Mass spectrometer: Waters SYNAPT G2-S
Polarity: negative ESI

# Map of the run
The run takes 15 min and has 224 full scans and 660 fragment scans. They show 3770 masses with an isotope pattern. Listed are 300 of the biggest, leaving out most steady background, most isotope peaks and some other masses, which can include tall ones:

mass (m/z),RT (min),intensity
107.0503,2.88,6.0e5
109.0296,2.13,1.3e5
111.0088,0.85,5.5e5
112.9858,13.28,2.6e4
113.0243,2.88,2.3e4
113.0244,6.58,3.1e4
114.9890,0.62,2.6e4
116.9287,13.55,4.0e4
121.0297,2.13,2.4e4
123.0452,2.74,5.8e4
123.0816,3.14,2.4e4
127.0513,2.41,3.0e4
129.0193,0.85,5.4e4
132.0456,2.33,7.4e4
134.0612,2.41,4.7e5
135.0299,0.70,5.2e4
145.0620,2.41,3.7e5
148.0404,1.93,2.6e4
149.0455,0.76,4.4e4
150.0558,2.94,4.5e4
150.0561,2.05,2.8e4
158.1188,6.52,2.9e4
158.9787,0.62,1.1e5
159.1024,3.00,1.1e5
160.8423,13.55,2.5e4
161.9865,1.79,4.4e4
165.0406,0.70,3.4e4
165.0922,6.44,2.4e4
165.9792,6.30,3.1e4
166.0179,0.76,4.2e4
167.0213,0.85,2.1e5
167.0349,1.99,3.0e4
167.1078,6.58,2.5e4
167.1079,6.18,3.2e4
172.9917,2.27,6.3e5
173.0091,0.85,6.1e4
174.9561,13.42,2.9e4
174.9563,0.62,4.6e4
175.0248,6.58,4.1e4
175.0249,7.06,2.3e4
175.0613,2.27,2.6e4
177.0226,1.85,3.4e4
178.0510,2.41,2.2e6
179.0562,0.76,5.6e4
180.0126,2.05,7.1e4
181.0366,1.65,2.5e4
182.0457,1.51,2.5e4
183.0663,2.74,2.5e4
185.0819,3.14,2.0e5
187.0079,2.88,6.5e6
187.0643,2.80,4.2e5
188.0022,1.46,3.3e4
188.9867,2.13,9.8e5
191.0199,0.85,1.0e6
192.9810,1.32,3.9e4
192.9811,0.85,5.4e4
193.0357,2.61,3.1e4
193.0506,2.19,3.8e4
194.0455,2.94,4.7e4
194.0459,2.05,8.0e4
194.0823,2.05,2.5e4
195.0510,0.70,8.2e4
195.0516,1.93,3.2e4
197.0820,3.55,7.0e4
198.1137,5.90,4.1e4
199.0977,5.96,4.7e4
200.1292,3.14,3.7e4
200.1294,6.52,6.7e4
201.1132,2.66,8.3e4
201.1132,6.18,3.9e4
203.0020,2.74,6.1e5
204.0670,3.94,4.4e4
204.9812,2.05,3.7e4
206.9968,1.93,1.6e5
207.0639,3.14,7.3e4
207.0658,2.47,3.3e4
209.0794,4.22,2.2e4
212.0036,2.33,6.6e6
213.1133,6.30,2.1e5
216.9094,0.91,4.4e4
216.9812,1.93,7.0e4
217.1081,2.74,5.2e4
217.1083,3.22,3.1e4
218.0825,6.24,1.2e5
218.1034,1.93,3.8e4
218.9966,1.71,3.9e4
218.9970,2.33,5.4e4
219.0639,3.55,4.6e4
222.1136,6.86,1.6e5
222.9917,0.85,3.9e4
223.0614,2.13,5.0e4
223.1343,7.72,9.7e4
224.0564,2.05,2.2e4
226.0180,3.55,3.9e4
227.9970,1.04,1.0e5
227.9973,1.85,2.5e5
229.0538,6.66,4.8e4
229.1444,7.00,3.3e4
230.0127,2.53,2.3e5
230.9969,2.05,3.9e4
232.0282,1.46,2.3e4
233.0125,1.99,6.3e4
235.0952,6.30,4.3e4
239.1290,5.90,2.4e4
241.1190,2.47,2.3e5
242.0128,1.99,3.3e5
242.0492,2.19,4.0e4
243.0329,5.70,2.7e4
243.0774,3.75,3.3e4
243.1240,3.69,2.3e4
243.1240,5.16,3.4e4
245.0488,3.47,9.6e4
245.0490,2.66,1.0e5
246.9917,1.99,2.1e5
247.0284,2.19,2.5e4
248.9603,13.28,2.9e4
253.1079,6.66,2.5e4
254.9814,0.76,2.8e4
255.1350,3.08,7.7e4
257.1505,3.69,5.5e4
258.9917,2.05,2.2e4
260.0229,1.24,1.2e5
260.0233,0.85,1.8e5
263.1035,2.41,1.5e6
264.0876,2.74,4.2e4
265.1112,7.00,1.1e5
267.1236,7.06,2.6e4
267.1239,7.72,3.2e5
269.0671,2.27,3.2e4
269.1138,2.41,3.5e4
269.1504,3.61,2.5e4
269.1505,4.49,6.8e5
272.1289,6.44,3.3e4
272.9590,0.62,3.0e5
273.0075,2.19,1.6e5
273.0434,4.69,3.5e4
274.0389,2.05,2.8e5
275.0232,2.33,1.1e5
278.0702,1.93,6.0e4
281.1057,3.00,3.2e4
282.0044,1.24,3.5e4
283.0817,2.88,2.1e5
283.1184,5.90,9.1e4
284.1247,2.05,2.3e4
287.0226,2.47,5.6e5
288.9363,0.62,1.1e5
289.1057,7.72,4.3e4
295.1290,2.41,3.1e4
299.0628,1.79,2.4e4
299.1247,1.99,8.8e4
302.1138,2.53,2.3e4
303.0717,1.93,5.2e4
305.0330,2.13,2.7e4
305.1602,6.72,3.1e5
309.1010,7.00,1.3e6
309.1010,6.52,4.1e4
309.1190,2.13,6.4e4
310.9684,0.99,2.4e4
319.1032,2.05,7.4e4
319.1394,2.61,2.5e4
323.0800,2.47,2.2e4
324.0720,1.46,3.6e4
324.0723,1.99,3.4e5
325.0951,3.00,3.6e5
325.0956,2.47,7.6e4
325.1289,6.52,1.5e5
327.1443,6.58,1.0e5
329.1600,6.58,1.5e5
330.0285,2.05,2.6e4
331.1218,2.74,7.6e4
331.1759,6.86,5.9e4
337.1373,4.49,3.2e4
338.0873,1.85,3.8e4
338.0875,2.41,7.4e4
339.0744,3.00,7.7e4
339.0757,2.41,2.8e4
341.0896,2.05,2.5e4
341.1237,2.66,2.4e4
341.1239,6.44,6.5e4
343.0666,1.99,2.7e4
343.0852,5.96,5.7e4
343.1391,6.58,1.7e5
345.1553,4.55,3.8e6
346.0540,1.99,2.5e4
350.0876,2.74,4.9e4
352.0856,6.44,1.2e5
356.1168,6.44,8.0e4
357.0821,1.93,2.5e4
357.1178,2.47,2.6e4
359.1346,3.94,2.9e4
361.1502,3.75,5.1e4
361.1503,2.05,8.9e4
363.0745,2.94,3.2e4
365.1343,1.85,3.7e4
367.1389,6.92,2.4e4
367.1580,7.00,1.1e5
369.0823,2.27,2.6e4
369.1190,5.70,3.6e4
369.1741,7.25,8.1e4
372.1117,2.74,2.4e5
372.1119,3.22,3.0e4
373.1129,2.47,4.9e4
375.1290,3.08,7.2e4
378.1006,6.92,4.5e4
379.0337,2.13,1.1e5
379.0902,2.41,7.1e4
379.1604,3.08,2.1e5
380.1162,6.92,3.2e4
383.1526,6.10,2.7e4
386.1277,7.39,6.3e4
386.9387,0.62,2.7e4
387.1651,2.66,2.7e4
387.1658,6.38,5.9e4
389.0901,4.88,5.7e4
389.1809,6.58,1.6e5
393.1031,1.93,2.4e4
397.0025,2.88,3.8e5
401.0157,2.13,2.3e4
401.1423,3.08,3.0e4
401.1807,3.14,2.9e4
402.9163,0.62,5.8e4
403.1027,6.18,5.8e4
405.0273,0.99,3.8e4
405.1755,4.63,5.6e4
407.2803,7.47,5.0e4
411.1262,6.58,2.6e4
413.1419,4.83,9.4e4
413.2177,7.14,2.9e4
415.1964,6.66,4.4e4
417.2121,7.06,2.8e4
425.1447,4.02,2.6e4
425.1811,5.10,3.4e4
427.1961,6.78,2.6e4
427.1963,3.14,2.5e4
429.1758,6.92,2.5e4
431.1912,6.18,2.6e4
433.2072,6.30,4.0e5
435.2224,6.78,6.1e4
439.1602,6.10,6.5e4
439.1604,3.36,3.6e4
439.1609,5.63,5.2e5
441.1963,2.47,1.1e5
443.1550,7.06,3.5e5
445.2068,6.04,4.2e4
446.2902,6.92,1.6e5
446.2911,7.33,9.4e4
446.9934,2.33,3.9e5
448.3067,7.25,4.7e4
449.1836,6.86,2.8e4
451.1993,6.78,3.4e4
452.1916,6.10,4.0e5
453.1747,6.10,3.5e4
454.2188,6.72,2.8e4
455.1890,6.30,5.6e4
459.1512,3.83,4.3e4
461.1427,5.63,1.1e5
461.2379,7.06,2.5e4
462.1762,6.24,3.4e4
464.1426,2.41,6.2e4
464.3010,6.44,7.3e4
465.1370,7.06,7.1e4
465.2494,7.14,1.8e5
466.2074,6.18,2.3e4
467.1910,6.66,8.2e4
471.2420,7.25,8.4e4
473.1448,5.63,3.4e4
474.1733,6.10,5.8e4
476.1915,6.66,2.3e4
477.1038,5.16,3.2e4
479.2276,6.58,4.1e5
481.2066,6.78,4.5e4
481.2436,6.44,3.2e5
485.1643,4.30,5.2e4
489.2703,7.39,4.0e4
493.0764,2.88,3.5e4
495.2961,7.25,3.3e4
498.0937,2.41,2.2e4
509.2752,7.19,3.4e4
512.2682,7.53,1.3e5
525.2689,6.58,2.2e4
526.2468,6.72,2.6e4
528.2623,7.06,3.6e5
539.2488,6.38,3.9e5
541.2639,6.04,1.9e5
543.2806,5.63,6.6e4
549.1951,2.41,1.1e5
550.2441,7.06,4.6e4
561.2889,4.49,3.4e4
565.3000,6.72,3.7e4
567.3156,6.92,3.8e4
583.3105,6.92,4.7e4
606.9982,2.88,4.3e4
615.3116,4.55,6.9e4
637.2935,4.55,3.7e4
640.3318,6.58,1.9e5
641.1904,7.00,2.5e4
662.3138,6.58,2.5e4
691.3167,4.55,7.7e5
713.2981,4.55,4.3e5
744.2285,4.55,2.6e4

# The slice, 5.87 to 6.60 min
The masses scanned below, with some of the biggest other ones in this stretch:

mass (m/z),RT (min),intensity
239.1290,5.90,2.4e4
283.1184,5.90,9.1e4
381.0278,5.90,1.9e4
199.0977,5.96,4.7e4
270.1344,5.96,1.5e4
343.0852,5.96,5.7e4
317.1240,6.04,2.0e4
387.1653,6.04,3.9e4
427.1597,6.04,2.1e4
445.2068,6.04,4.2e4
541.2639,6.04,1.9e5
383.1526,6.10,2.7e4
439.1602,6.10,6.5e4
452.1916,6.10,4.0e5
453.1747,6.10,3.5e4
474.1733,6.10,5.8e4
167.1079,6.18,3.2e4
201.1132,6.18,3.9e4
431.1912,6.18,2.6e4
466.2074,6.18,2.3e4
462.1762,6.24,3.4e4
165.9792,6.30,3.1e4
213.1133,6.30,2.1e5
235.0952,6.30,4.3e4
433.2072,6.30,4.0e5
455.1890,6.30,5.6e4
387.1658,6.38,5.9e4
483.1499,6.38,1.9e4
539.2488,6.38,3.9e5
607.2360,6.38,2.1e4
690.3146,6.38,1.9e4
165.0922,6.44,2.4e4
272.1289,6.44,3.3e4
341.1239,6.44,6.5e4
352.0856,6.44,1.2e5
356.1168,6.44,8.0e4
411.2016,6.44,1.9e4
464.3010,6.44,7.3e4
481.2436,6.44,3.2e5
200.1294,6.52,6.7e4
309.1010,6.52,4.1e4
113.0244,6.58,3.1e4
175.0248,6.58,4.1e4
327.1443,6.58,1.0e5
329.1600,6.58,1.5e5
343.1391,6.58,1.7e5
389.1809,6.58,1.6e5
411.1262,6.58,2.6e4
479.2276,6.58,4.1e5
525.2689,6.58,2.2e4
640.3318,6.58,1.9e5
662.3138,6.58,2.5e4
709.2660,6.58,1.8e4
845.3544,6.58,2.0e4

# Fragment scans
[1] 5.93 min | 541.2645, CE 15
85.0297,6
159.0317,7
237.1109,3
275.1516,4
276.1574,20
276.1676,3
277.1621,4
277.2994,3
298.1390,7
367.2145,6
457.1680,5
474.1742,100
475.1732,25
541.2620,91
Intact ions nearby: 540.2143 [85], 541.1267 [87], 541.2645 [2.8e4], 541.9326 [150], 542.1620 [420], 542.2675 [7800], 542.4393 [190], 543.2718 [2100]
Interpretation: Tentative composition C27H41O11-. This scan alone may not settle the call. Much of the strong signal is not assigned to this ion.

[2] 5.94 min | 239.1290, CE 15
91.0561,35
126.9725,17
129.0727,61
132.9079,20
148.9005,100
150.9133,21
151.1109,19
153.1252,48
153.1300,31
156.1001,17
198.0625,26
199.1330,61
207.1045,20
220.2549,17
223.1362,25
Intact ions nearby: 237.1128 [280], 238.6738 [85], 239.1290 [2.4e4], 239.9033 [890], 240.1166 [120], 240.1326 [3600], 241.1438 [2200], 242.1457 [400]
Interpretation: Tentative composition C13H19O4-. May be an in-source fragment. Much of the strong signal is not assigned to this ion.

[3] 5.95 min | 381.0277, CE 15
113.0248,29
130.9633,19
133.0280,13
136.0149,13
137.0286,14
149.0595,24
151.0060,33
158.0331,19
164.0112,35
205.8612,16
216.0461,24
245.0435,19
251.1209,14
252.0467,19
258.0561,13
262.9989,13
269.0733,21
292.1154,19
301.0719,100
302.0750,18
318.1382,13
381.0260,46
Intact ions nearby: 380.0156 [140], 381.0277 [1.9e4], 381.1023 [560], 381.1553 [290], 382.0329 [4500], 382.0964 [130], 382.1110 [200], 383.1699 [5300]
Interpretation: Tentative composition C16H13O9S-.

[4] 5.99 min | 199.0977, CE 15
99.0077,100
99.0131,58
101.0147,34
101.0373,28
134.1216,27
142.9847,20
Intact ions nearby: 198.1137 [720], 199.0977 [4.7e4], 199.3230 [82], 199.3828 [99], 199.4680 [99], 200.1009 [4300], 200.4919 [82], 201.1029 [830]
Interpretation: Tentative composition C10H15O4-. Much of the strong signal is not assigned to this ion.

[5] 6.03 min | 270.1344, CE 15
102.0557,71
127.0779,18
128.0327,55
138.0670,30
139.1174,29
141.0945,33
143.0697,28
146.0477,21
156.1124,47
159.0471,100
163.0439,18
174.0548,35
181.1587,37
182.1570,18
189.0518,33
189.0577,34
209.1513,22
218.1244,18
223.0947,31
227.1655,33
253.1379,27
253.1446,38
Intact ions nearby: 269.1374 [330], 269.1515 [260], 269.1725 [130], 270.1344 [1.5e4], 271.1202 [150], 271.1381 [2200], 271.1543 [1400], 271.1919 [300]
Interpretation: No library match. Formula: undetermined. Fragments with one fitting formula: 127.0779 C7H11O2-, 102.0557 C4H8NO2-.

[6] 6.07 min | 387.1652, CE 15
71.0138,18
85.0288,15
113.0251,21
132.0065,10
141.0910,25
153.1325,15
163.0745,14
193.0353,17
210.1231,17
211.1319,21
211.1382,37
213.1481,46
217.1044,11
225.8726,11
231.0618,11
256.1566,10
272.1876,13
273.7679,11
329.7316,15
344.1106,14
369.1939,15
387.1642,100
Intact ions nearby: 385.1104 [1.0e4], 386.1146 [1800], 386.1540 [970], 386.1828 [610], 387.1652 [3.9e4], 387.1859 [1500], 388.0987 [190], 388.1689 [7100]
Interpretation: Tentative composition C18H27O9-. This scan alone may not settle the call.

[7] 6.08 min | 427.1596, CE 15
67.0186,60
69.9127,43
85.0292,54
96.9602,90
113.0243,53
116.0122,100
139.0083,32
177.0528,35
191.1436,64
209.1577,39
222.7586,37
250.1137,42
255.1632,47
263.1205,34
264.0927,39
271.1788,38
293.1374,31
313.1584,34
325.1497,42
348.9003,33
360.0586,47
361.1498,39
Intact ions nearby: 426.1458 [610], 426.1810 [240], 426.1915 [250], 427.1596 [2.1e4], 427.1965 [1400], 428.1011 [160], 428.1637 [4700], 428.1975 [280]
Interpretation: Tentative composition C20H27O10-. This scan alone may not settle the call.

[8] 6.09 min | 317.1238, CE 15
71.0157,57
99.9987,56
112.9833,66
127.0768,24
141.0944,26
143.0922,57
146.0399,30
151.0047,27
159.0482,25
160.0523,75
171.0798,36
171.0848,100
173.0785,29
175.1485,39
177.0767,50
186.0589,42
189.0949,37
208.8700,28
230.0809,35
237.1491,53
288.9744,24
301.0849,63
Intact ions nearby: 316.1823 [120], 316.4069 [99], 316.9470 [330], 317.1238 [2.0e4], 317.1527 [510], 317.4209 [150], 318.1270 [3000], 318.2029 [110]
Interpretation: Tentative composition C14H21O8-. This scan alone may not settle the call. Much of the strong signal is not assigned to this ion.

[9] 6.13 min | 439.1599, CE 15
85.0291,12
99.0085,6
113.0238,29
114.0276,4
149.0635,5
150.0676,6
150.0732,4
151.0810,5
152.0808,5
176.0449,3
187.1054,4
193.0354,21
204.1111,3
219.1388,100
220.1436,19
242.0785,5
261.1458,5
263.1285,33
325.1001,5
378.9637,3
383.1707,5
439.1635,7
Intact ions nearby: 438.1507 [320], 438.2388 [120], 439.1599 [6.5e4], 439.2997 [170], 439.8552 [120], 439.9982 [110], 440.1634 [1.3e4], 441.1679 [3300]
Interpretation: Likely formula C21H28O10 ([M-H]-, ion C21H27O10-).
Peak assignments: 439.1635 = precursor | 383.1707 = C19H27O8- (C2O2 lost) | 263.1285 = C15H19O4- | 219.1388 = C14H19O2- | 193.0354 = C6H9O7- | 113.0238 = C5H5O3- | 99.0085 = C4H3O3- | 85.0291 = C4H5O2-
Ranked candidates for C21H28O10 [M-H]-: 0.23 gamma-CEHC glucuronide, Cc1c(OC2OC(C(=O)O)C(O)C(O)C2O)cc2c(c1C)OC(C)(CCC(=O)O)CC2 | 0.05 Cc1c(O)cc2c(c1C)OC(C)(CCC(=O)OC1OC(C(=O)O)C(O)C(O)C1O)CC2 (in silico) | 0.72 none of these

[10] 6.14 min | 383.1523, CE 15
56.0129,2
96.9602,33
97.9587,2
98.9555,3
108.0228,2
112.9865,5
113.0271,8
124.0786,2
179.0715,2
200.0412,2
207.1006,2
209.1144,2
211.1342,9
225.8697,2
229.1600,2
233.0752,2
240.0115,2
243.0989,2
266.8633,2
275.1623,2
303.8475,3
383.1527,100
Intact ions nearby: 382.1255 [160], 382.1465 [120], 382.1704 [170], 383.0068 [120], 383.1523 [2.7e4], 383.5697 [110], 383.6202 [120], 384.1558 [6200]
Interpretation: Likely formula C19H28O6S ([M-H]-, ion C19H27O6S-). Likely class: Steroids and steroid derivatives. This scan alone may not settle the call.
Peak assignments: 383.1527 = precursor | 229.1600 = C16H21O- | 211.1342 = C12H19O3- | 179.0715 = C10H11O3- | 96.9602 = HO4S-
Ranked candidates for C19H28O6S [M-H]-: 0.20 3beta-sulfooxy-16alpha-hydroxy-androst-5-en-17-one, CC12CCC3C(CC=C4CC(OS(=O)(=O)O)CCC43C)C1CC(O)C2=O | 0.06 CC12CCC3C(C(O)C=C4CC(OS(=O)(=O)O)CCC43C)C1CCC2=O | 0.05 CC12CCC3C(CC=C4CC(O)(OS(=O)(=O)O)CCC43C)C1CCC2=O | 0.05 11-ketoetiocholanolone sulfate, CC12CC(=O)C3C(CCC4CC(OS(=O)(=O)O)CCC43C)C1CCC2=O | 0.04 19-hydroxy-17-oxoandrost-5-en-3-yl sulfuric acid, CC12CCC3C(CC=C4CC(OS(=O)(=O)O)CCC43CO)C1CCC2=O | 0.60 none of these

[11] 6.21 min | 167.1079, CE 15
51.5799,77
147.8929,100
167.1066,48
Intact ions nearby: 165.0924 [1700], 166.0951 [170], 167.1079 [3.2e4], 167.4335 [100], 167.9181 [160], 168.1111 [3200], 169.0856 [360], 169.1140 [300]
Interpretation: The ion is C10H15O2-. This scan alone may not settle the call. Much of the strong signal is not assigned to this ion.

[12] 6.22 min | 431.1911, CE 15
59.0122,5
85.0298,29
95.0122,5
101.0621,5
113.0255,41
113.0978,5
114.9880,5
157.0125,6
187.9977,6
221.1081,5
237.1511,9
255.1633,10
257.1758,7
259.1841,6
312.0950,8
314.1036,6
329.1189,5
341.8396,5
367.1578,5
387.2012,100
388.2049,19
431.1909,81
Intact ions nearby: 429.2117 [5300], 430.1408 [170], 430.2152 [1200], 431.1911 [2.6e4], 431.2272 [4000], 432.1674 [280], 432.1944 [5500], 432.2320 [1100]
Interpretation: Tentative composition C20H31O10-. This scan alone may not settle the call.
Peak assignments: 431.1909 = precursor | 387.2012 = C19H31O8- (CO2 lost) | 257.1758 = C14H25O4- | 237.1511 = C14H21O3- | 113.0978 = C7H13O- | 113.0255 = C5H5O3- | 101.0621 = C5H9O2- | 85.0298 = C4H5O2-

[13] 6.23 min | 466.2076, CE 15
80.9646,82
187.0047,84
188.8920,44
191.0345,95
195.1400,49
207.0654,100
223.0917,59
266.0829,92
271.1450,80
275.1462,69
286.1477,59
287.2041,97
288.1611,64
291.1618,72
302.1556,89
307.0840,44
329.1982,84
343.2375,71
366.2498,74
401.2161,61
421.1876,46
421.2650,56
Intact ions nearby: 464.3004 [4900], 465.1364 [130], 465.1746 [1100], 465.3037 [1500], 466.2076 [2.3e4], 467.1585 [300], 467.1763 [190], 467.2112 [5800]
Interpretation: Likely formula C23H33NO9 ([M-H]-, ion C23H32NO9-). This scan alone may not settle the call.
Peak assignments: 421.1876 = C22H29O8- (CH3NO lost) | 329.1982 = C17H29O6- | 307.0840 = C15H15O7- | 302.1556 = C21H20NO- | 291.1618 = C17H23O4- | 288.1611 = C17H22NO3- | 287.2041 = C19H27O2- | 286.1477 = C17H20NO3- | 275.1462 = C20H19O- | 207.0654 = C11H11O4- | 195.1400 = C12H19O2- | 191.0345 = C10H7O4-

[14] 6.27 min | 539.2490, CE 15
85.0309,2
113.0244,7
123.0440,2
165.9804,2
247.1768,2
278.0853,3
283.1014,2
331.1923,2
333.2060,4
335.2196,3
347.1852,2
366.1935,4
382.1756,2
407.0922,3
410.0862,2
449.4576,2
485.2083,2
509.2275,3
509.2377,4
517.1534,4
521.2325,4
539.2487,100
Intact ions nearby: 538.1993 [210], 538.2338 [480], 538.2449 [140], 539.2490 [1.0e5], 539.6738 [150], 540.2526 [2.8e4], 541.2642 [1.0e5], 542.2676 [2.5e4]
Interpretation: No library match. Formula: undetermined. Mass differences fit CH2O to 509.2377. Fragments with one fitting formula: 113.0244 C5H5O3-, 85.0309 C4H5O2-.

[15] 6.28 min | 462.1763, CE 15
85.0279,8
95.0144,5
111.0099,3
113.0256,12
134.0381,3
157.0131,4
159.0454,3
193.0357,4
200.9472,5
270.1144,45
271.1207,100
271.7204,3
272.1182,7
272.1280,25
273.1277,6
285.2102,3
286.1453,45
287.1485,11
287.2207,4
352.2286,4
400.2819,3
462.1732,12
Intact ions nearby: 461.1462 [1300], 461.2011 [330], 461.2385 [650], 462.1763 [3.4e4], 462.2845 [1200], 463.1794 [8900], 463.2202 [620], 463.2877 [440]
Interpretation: Tentative composition C23H28NO9-.
Peak assignments: 462.1732 = precursor | 286.1453 = C17H20NO3- | 273.1277 = C20H17O- | 272.1280 = C16H18NO3- | 271.1207 = C13H19O6- | 270.1144 = C16H16NO3- | 113.0256 = C5H5O3- | 95.0144 = C5H3O2-

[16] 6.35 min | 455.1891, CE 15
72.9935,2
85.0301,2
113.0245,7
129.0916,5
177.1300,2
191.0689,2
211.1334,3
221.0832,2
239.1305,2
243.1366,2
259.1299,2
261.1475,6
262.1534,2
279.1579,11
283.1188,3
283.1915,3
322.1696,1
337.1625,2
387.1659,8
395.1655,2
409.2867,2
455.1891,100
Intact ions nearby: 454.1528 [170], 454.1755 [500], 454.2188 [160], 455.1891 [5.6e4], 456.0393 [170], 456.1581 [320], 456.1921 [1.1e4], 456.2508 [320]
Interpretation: Likely formula C20H34O10 ([M+Na-2H]-, ion C20H32NaO10-). Another ion of the same compound would help confirm this.
Peak assignments: 455.1891 = precursor | 337.1625 = C16H26NaO6- | 279.1579 = C14H24NaO4- | 261.1475 = C14H22NaO3- | 259.1299 = C14H20NaO3- | 243.1366 = C14H20NaO2- | 239.1305 = C13H19O4- | 221.0832 = C12H13O4- | 191.0689 = C9H12NaO3- | 177.1300 = C12H17O- | 129.0916 = C7H13O2- | 113.0245 = C5H5O3- | 85.0301 = C4H5O2- | 72.9935 = C2HO3-

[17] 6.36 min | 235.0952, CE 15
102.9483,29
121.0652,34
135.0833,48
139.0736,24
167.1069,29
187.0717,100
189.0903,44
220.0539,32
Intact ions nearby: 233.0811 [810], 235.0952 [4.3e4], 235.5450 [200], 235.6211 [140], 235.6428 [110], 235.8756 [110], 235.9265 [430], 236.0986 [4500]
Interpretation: The ion is C11H16NaO4-. Another ion of the same compound would help confirm this. Much of the strong signal is not assigned to this ion.

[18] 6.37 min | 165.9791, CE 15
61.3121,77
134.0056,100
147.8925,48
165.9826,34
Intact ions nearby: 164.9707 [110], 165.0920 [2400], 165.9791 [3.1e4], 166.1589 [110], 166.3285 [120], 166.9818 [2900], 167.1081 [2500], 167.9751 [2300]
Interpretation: The ion is C7H4NS2-. This scan alone may not settle the call.

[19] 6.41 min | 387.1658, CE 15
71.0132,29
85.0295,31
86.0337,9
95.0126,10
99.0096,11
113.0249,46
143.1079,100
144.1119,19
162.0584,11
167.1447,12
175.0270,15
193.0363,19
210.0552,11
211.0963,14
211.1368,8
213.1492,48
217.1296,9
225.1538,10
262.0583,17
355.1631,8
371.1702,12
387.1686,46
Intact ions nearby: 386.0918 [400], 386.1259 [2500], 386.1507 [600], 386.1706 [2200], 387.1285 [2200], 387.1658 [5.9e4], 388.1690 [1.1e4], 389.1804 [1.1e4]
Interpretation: Tentative composition C18H27O9-.
Peak assignments: 387.1686 = precursor | 213.1492 = C12H21O3- | 211.0963 = C11H15O4- | 193.0363 = C6H9O7- | 167.1447 = C11H19O- | 143.1079 = C8H15O2- | 113.0249 = C5H5O3- | 99.0096 = C4H3O3- | 95.0126 = C5H3O2- | 85.0295 = C4H5O2- | 71.0132 = C3H3O2-

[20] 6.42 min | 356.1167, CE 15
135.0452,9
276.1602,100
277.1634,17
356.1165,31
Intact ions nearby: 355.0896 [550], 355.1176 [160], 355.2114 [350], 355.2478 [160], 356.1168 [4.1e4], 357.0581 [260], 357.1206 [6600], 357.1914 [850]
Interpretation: Likely formula C16H23NO6S ([M-H]-, ion C16H22NO6S-).
Peak assignments: 356.1165 = precursor | 276.1602 = C16H22NO3- (SO3 lost) | 135.0452 = C8H7O2-
Ranked candidates for C16H23NO6S [M-H]-: 0.46 Desmethyltetrahydropiperine sulfate, O=C(CCCCc1ccc(O)c(OS(=O)(=O)O)c1)N1CCCCC1 | 0.54 none of these

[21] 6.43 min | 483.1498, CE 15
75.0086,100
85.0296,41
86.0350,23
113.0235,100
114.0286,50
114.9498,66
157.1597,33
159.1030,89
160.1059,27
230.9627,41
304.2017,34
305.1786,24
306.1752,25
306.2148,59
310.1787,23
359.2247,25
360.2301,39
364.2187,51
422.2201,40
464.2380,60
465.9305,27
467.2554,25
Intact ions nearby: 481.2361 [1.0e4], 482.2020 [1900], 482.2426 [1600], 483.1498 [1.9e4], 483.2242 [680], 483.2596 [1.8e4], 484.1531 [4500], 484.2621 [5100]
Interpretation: Tentative composition C22H27O12-. The spectrum may be mixed.

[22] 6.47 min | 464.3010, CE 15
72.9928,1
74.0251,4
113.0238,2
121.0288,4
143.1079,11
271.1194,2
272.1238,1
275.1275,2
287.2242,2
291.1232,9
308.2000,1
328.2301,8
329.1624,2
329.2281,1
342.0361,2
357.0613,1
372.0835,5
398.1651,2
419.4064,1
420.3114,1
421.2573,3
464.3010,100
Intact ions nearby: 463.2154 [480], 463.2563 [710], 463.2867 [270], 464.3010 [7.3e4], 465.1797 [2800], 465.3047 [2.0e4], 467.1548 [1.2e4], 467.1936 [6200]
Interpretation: Tentative composition C26H42NO6-.
Peak assignments: 464.3010 = precursor | 421.2573 = C24H37O6- (C2H5N lost) | 420.3114 = C25H42NO4- (CO2 lost) | 329.2281 = C25H29- | 328.2301 = C21H30NO2- | 291.1232 = C16H19O5- | 287.2242 = C16H31O4- | 275.1275 = C16H19O4- | 271.1194 = C13H19O6- | 143.1079 = C8H15O2- | 121.0288 = C7H5O2- | 113.0238 = C5H5O3- | 74.0251 = C2H4NO2- | 72.9928 = C2HO3-
Ranked candidates for C26H43NO6 [M-H]-: 0.19 CC(CCC(=O)NCC(=O)O)C1CCC2C3CC(O)C4CC(O)CCC4(C)C3CC(O)C12C | 0.09 CC(CCC(=O)NCC(=O)O)C1CCC2C3(O)CCC4CC(O)CCC4(C)C3CC(O)C12C | 0.05 glycocholic acid, CC(CCC(=O)NCC(=O)O)C1CCC2C3C(O)CC4CC(O)CCC4(C)C3CC(O)C12C | 0.67 none of these

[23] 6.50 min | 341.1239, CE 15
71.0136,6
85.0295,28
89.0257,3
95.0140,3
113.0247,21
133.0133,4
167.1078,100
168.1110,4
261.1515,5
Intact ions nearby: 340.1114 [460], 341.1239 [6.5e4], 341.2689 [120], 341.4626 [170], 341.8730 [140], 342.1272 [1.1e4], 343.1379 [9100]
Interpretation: Tentative composition C16H21O8-. This scan alone may not settle the call.
Peak assignments: 167.1078 = C10H15O2- | 133.0133 = C4H5O5- | 113.0247 = C5H5O3- | 85.0295 = C4H5O2- | 71.0136 = C3H3O2-

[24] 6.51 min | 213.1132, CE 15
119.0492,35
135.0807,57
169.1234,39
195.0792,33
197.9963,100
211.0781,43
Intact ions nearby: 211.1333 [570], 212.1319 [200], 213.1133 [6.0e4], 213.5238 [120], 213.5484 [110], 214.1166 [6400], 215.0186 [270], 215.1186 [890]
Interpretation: Tentative composition C11H17O4-. This scan alone may not settle the call.

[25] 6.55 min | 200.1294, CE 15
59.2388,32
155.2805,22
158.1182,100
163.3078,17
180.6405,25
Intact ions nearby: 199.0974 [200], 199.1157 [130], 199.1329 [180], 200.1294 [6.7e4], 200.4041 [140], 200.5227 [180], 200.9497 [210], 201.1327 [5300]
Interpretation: Likely formula C10H19NO3 ([M-H]-, ion C10H18NO3-). Likely class: Carboxylic acids and derivatives. This scan alone may not settle the call.
Peak assignments: 158.1182 = C8H16NO2- (C2H2O lost)
Ranked candidates for C10H19NO3 [M-H]-: 0.13 N-Acetylaminooctanoic acid, CCCCCCC(NC(C)=O)C(=O)O | 0.03 2-acetamido-6-methylheptanoic acid, CC(=O)NC(CCCC(C)C)C(=O)O | 0.84 none of these

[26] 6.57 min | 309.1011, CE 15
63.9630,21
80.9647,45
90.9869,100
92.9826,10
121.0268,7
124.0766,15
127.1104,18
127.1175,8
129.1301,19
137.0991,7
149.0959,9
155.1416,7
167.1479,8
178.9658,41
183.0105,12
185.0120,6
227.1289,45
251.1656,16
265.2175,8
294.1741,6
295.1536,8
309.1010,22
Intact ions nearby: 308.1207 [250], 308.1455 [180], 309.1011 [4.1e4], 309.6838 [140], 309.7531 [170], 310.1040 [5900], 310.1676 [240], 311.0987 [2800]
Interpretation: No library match. Candidate ion formulas, none certain: C12H21O7S- 0.37.

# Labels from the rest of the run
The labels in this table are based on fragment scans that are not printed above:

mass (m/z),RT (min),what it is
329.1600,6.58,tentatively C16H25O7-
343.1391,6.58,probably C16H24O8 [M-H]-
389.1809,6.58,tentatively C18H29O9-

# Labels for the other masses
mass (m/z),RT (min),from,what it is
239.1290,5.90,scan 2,tentatively C13H19O4- (the spectrum may be mixed)
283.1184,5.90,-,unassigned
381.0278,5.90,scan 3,tentatively C16H13O9S-
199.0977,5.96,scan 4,tentatively C10H15O4- (the spectrum may be mixed)
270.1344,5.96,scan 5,unassigned
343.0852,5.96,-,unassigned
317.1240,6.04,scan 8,tentatively C14H21O8- (the spectrum may be mixed)
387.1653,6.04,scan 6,tentatively C18H27O9-
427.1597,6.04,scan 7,tentatively C20H27O10-
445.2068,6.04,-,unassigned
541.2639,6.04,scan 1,tentatively C27H41O11- (the spectrum may be mixed)
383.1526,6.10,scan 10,probably C19H28O6S [M-H]-
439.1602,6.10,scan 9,probably C21H28O10 [M-H]-
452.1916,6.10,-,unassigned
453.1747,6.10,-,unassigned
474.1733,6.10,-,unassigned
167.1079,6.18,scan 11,probably C10H15O2- (the spectrum may be mixed)
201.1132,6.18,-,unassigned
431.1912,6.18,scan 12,tentatively C20H31O10-
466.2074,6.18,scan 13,probably C23H33NO9 [M-H]-
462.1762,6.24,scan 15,tentatively C23H28NO9-
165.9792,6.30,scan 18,probably C7H4NS2-
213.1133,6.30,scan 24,tentatively C11H17O4-
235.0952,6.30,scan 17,probably C11H16NaO4- (the spectrum may be mixed)
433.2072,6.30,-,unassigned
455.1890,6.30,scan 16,probably C20H34O10 [M+Na-2H]-
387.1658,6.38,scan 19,tentatively C18H27O9-
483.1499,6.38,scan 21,tentatively C22H27O12- (the spectrum may be mixed)
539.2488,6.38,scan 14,unassigned
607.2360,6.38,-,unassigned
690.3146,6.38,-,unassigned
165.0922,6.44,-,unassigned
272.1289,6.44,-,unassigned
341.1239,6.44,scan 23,tentatively C16H21O8-
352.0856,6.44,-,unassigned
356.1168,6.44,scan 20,probably C16H23NO6S [M-H]-
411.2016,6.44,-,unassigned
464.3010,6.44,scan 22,tentatively C26H42NO6-
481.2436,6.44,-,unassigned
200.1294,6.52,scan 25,probably C10H19NO3 [M-H]-
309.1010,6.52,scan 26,unassigned
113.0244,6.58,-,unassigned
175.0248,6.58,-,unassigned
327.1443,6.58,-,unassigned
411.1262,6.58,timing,probably [M-H+HCOONa]- of the molecule that gives 343.1391 (C16H24O8)
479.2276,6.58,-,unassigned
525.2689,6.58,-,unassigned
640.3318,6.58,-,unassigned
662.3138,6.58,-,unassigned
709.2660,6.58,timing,probably [2M+Na-2H]- of the molecule that gives 343.1391 (C16H24O8)
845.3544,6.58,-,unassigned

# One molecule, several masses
- At 6.58 min, 3 masses probably come from one molecule, C16H24O8: 343.1391 [M-H]-, 411.1262 [M-H+HCOONa]- and 709.2660 [2M+Na-2H]-.